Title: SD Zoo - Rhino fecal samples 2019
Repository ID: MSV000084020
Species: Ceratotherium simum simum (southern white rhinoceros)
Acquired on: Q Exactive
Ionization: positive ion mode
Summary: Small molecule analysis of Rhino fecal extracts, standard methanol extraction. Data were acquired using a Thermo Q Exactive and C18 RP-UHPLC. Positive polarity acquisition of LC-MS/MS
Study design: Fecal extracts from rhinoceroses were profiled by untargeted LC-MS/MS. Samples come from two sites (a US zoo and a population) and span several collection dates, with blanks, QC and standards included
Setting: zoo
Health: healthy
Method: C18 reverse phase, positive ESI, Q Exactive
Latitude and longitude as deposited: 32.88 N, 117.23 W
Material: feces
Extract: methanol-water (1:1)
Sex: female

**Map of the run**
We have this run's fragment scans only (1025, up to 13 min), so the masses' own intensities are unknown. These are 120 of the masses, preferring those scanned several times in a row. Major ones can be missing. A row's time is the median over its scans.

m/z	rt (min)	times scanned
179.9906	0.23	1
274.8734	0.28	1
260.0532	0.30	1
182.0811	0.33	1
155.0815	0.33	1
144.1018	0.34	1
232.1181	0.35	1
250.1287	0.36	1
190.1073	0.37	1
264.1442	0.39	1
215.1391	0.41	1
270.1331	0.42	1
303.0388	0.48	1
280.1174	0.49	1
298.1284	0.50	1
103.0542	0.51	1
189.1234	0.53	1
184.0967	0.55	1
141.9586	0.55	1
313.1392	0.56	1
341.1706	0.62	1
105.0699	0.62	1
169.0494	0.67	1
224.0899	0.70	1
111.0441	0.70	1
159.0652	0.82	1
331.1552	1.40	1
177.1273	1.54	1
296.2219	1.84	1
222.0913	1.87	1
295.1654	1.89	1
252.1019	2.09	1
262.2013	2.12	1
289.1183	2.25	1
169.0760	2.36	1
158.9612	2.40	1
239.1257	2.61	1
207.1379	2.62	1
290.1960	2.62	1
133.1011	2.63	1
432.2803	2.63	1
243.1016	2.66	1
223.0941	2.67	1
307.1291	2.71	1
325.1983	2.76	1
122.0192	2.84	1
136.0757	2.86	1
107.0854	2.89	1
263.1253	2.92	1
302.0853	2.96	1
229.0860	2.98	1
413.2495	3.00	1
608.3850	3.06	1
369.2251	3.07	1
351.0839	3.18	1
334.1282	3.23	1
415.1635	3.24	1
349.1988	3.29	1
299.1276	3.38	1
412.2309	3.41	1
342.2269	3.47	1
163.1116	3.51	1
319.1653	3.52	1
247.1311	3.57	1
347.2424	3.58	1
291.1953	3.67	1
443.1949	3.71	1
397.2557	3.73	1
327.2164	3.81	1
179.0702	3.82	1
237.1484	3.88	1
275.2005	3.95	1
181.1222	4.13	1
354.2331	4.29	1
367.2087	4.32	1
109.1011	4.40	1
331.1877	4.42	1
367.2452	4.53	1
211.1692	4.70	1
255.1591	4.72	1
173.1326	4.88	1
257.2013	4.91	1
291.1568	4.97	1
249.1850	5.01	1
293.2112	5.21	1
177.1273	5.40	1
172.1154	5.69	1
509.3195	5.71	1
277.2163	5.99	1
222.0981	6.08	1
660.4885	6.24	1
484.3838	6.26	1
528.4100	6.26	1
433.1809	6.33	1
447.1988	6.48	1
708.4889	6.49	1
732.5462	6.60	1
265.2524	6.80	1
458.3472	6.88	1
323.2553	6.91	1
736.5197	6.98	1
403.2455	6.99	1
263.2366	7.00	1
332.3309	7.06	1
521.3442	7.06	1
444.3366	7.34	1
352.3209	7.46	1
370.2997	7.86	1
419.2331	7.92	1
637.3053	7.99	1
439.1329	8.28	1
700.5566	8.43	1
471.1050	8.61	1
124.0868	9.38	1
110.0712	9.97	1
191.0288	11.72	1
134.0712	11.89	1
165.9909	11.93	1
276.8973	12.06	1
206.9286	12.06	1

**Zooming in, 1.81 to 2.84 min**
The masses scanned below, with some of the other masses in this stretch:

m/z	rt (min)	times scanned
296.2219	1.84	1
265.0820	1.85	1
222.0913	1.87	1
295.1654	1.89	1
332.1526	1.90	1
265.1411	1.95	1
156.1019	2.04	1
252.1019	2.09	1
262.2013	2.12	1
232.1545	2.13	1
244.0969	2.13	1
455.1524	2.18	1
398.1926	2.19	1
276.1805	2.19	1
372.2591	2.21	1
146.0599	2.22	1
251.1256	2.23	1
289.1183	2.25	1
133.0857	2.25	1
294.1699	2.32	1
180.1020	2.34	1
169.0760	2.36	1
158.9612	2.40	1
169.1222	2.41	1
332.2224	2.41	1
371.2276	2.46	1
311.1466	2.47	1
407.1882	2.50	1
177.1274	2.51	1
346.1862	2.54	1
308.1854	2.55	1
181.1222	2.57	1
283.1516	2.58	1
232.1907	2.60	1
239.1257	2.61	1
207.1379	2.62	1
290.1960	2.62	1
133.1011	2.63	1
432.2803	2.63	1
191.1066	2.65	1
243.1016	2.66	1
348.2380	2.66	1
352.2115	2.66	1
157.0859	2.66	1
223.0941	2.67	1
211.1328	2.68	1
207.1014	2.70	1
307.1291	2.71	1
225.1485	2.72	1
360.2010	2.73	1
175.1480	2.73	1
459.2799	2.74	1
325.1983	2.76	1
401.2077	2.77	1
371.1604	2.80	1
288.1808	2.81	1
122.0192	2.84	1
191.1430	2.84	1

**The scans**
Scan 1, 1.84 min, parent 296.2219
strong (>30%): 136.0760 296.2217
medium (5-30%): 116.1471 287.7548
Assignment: Ion C17H30NO3+, likely [M+H]+ of C17H29NO3; structure open.
Fragment ions: 296.2217: precursor; 136.0760: C8H10NO+

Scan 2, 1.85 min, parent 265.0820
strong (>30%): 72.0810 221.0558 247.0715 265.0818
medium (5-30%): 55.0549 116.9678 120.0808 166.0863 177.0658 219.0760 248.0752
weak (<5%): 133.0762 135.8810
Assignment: Ion formula probably C12H13N2O5+.
Fragment ions: 265.0818: precursor; 247.0715: C12H11N2O4+; 221.0558: C10H9N2O4+; 219.0760: C11H11N2O3+; 177.0658: C9H9N2O2+; 166.0863: C9H12NO2+; 133.0762: C8H9N2+; 120.0808: C8H10N+; 55.0549: C4H7+

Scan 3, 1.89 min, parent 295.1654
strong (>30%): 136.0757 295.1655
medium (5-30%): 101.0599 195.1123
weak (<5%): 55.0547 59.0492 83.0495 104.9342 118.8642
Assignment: Composition C15H23N2O4+; not identified further.
Fragment ions: 295.1655: precursor; 195.1123: C10H15N2O2+; 136.0757: C8H10NO+; 101.0599: C5H9O2+; 83.0495: C5H7O+; 59.0492: C3H7O+; 55.0547: C4H7+

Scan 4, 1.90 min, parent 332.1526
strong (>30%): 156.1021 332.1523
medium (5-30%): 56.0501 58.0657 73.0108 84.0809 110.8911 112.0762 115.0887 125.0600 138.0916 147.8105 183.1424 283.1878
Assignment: Ion formula probably C15H26NO5S+.
Fragment ions: 332.1523: precursor; 156.1021: C8H14NO2+; 138.0916: C8H12NO+; 125.0600: C7H9O2+; 112.0762: C6H10NO+; 84.0809: C5H10N+; 73.0108: C3H5S+; 58.0657: C3H8N+; 56.0501: C3H6N+

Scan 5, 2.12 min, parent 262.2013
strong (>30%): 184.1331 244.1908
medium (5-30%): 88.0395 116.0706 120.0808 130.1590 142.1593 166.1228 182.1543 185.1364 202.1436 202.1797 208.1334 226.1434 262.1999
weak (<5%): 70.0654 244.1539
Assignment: Ion C13H28NO4+, likely [M+H]+ of C13H27NO4; structure open.
Fragment ions: 262.1999: precursor; 244.1908: C13H26NO3+; 202.1797: C11H24NO2+; 202.1436: C10H20NO3+; 184.1331: C10H18NO2+; 182.1543: C11H20NO+; 166.1228: C10H16NO+; 142.1593: C9H20N+; 130.1590: C8H20N+; 120.0808: C8H10N+; 116.0706: C5H10NO2+; 88.0395: C3H6NO2+; 70.0654: C4H8N+

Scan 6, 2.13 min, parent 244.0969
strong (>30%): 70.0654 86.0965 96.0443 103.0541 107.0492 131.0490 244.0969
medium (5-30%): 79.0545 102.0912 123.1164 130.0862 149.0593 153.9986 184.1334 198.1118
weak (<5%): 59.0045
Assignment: Ion formula probably C14H14NO3+.
Fragment ions: 244.0969: precursor; 149.0593: C9H9O2+; 131.0490: C9H7O+; 107.0492: C7H7O+; 103.0541: C8H7+; 96.0443: C5H6NO+; 79.0545: C6H7+; 70.0654: C4H8N+

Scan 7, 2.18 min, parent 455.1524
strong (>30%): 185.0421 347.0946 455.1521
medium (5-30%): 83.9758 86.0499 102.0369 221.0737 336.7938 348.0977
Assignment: Ion C19H28NaO11+, likely [M+Na]+ of C19H28O11; structure open.
Fragment ions: 455.1521: precursor; 347.0946: C12H20NaO10+; 185.0421: C6H10NaO5+
Ranked candidates for C19H28O11 [M+Na]+: 0.11 Cc1ccc(OC2OC(CO)C(O)C(O)C2OC2OC(CO)C(O)C(O)C2O)cc1 (in silico); 0.05 OCC1OC(OC2C(CO)OC(OCc3ccccc3)C(O)C2O)C(O)C(O)C1O; 0.84 none of these

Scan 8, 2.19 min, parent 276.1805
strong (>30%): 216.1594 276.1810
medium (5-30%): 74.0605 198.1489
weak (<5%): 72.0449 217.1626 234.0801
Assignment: Ion C13H26NO5+, likely [M+H]+ of C13H25NO5; structure open.
Fragment ions: 276.1810: precursor; 216.1594: C11H22NO3+; 198.1489: C11H20NO2+; 74.0605: C3H8NO+; 72.0449: C3H6NO+

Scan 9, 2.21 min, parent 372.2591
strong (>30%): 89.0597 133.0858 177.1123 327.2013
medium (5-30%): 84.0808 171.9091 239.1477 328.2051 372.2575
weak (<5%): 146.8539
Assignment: Ion C16H38NO8+, likely [M+NH4]+ of C16H34O8; structure open.
Fragment ions: 372.2575: precursor; 327.2013: C14H31O8+; 177.1123: C8H17O4+; 133.0858: C6H13O3+; 89.0597: C4H9O2+

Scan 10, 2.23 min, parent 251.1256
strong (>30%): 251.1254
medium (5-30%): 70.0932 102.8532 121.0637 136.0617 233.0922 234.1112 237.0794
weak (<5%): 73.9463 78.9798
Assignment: Ion formula probably C12H20NaO4+. This ion alone may not settle the call.

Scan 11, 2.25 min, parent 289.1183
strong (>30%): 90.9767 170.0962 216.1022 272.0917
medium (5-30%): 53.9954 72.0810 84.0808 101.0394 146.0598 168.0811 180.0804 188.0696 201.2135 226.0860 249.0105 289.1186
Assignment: Ion C15H17N2O4+, likely [M+H]+ of C15H16N2O4; structure open.
Fragment ions: 289.1186: precursor; 272.0917: C15H14NO4+; 226.0860: C14H12NO2+; 216.1022: C13H14NO2+; 180.0804: C13H10N+; 170.0962: C12H12N+; 168.0811: C12H10N+; 146.0598: C9H8NO+; 101.0394: C8H5+; 84.0808: C5H10N+; 72.0810: C4H10N+
Ranked candidates for C15H16N2O4 [M+H]+: 0.26 O=C(O)CCC1NC(C(=O)O)Cc2c1[nH]c1ccccc21; 0.74 none of these

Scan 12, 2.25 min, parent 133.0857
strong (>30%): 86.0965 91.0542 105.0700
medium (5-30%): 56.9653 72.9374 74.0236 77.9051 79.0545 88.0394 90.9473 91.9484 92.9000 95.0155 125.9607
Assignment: Losses from the precursor: 3 H2O to 79.0545. Small ions: 88.0394 C3H6NO2+, 74.0236 C2H4NO2+.

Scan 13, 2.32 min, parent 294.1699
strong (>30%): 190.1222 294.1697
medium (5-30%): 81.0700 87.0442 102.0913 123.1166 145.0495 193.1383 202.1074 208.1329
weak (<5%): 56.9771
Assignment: Composition C16H24NO4+; not identified further.
Fragment ions: 294.1697: precursor; 208.1329: C12H18NO2+; 202.1074: C9H16NO4+; 190.1222: C12H16NO+; 145.0495: C6H9O4+; 123.1166: C9H15+; 102.0913: C5H12NO+; 87.0442: C4H7O2+; 81.0700: C6H9+

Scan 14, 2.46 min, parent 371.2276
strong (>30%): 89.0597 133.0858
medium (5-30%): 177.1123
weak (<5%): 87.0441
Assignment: C16H34O9, seen as [M+H]+; assigned to Octaethylene glycol, OCCOCCOCCOCCOCCOCCOCCOCCO.
Fragment ions: 177.1123: C8H17O4+ (piece *CCOCCOCCOCCO); 133.0858: C6H13O3+ (piece *CCOCCOCCO); 89.0597: C4H9O2+ (piece *CCOCCO); 87.0441: C4H7O2+
Ranked candidates for C16H34O9 [M+H]+: 0.92 Octaethylene glycol, OCCOCCOCCOCCOCCOCCOCCOCCO; 0.08 none of these

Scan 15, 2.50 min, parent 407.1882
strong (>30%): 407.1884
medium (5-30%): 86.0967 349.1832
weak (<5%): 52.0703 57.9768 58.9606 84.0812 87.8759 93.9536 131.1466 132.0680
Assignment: Small ions: 86.0967 C5H12N+, 84.0812 C5H10N+. Often a marker: 86.0967 (leucine or isoleucine immonium), 84.0812 (lysine or pipecolate immonium); isomers are possible.

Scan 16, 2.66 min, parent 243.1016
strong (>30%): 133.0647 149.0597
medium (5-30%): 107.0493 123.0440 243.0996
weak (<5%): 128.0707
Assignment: Composition C15H15O3+; not identified further.
Fragment ions: 243.0996: precursor; 149.0597: C9H9O2+; 133.0647: C9H9O+; 123.0440: C7H7O2+; 107.0493: C7H7O+

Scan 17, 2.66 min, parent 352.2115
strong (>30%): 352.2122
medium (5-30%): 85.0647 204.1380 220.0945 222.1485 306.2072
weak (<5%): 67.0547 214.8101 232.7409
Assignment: Ion C19H30NO5+, likely [M+H]+ of C19H29NO5; structure open.
Fragment ions: 352.2122: precursor; 306.2072: C18H28NO3+; 222.1485: C13H20NO2+; 204.1380: C13H18NO+; 85.0647: C5H9O+; 67.0547: C5H7+

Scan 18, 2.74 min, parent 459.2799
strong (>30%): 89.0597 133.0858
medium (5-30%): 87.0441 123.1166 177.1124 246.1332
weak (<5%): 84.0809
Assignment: [M+H]+ of C20H42O11, probably decaethylene glycol, OCCOCCOCCOCCOCCOCCOCCOCCOCCOCCO. Likely class: Organooxygen compounds.
Fragment ions: 177.1124: C8H17O4+ (piece *CCOCCOCCOCCO); 133.0858: C6H13O3+ (piece *CCOCCOCCO); 123.1166: C9H15+; 89.0597: C4H9O2+ (piece *CCOCCO); 87.0441: C4H7O2+
Ranked candidates for C20H42O11 [M+H]+: 0.89 decaethylene glycol, OCCOCCOCCOCCOCCOCCOCCOCCOCCOCCO; 0.11 none of these

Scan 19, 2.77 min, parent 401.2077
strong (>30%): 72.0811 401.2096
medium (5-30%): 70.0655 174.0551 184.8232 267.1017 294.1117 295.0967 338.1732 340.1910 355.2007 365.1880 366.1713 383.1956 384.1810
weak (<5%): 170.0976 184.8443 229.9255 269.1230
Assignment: Ion C22H29N2O5+, likely [M+H]+ of C22H28N2O5; structure open.
Fragment ions: 401.2096: precursor; 384.1810: C22H26NO5+; 383.1956: C22H27N2O4+; 366.1713: C22H24NO4+; 355.2007: C21H27N2O3+; 340.1910: C21H26NO3+; 267.1017: C17H15O3+; 174.0551: C10H8NO2+; 72.0811: C4H10N+; 70.0655: C4H8N+

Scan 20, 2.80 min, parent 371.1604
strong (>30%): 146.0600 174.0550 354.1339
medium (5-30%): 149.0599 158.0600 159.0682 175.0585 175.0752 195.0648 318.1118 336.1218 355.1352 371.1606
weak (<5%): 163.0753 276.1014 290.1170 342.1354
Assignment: Composition C20H23N2O5+; not identified further.
Fragment ions: 371.1606: precursor; 354.1339: C20H20NO5+; 318.1118: C20H16NO3+; 290.1170: C19H16NO2+; 276.1014: C18H14NO2+; 195.0648: C10H11O4+; 175.0752: C11H11O2+; 174.0550: C10H8NO2+; 163.0753: C10H11O2+; 159.0682: C10H9NO+•; 158.0600: C10H8NO+; 149.0599: C9H9O2+; 146.0600: C9H8NO+

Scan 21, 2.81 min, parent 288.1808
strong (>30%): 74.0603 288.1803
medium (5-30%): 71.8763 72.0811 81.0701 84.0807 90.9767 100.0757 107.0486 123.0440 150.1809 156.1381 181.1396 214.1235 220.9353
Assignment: Ion C14H26NO5+, likely [M+H]+ of C14H25NO5; structure open.
Fragment ions: 288.1803: precursor; 156.1381: C9H18NO+; 123.0440: C7H7O2+; 107.0486: C7H7O+; 100.0757: C5H10NO+; 84.0807: C5H10N+; 81.0701: C6H9+; 74.0603: C3H8NO+; 72.0811: C4H10N+
Ranked candidates for C14H25NO5 [M+H]+: 0.16 COC(=O)CCC(=O)OC1CC(C)(C)N(O)C(C)(C)C1; 0.11 CC1(C)CC(OC(=O)CCCC(=O)O)CC(C)(C)N1O (in silico); 0.04 CC(CC(=O)O)C(=O)OC1CC(C)(C)N(O)C(C)(C)C1; 0.69 none of these

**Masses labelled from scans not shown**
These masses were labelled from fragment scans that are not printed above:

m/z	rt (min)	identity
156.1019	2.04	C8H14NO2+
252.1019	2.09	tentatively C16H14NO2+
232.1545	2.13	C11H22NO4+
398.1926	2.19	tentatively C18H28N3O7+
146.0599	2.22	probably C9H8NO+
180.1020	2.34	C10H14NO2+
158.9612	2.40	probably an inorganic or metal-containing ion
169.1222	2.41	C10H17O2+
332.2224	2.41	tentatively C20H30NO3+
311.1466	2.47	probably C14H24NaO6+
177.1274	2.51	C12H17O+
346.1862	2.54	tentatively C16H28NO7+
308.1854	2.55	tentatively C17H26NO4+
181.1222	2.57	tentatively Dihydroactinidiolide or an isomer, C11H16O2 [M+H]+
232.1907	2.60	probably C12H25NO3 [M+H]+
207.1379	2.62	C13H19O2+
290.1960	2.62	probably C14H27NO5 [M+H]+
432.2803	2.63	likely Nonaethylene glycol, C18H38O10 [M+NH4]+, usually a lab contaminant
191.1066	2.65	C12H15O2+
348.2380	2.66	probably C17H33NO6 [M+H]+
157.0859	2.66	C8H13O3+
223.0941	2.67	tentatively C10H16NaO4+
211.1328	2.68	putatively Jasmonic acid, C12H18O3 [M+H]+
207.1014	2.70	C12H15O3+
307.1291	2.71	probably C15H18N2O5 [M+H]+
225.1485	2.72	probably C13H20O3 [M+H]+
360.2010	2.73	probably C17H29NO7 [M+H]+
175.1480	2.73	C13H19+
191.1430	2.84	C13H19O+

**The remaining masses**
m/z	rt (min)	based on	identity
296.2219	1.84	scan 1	probably C17H29NO3 [M+H]+
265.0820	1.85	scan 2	tentatively C12H13N2O5+
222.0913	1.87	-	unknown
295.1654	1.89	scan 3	C15H23N2O4+
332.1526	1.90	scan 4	tentatively C15H26NO5S+
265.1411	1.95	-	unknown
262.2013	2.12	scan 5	probably C13H27NO4 [M+H]+
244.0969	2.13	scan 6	tentatively C14H14NO3+
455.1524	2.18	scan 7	probably C19H28O11 [M+Na]+
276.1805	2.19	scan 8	probably C13H25NO5 [M+H]+
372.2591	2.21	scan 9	probably C16H34O8 [M+NH4]+
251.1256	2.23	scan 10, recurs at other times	tentatively C12H20NaO4+ (perhaps background, or a peak's tail)
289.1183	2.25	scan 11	probably C15H16N2O4 [M+H]+
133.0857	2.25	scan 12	unknown
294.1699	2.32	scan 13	C16H24NO4+
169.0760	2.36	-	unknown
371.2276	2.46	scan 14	Octaethylene glycol, C16H34O9 [M+H]+, usually a lab contaminant
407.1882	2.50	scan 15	unknown
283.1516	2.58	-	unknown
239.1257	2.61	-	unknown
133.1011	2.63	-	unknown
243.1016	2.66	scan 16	C15H15O3+
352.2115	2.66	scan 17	probably C19H29NO5 [M+H]+
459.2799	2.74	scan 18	likely decaethylene glycol, C20H42O11 [M+H]+, usually a lab contaminant
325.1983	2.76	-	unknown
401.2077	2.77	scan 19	probably C22H28N2O5 [M+H]+
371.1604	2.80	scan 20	C20H23N2O5+
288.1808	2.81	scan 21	probably C14H25NO5 [M+H]+
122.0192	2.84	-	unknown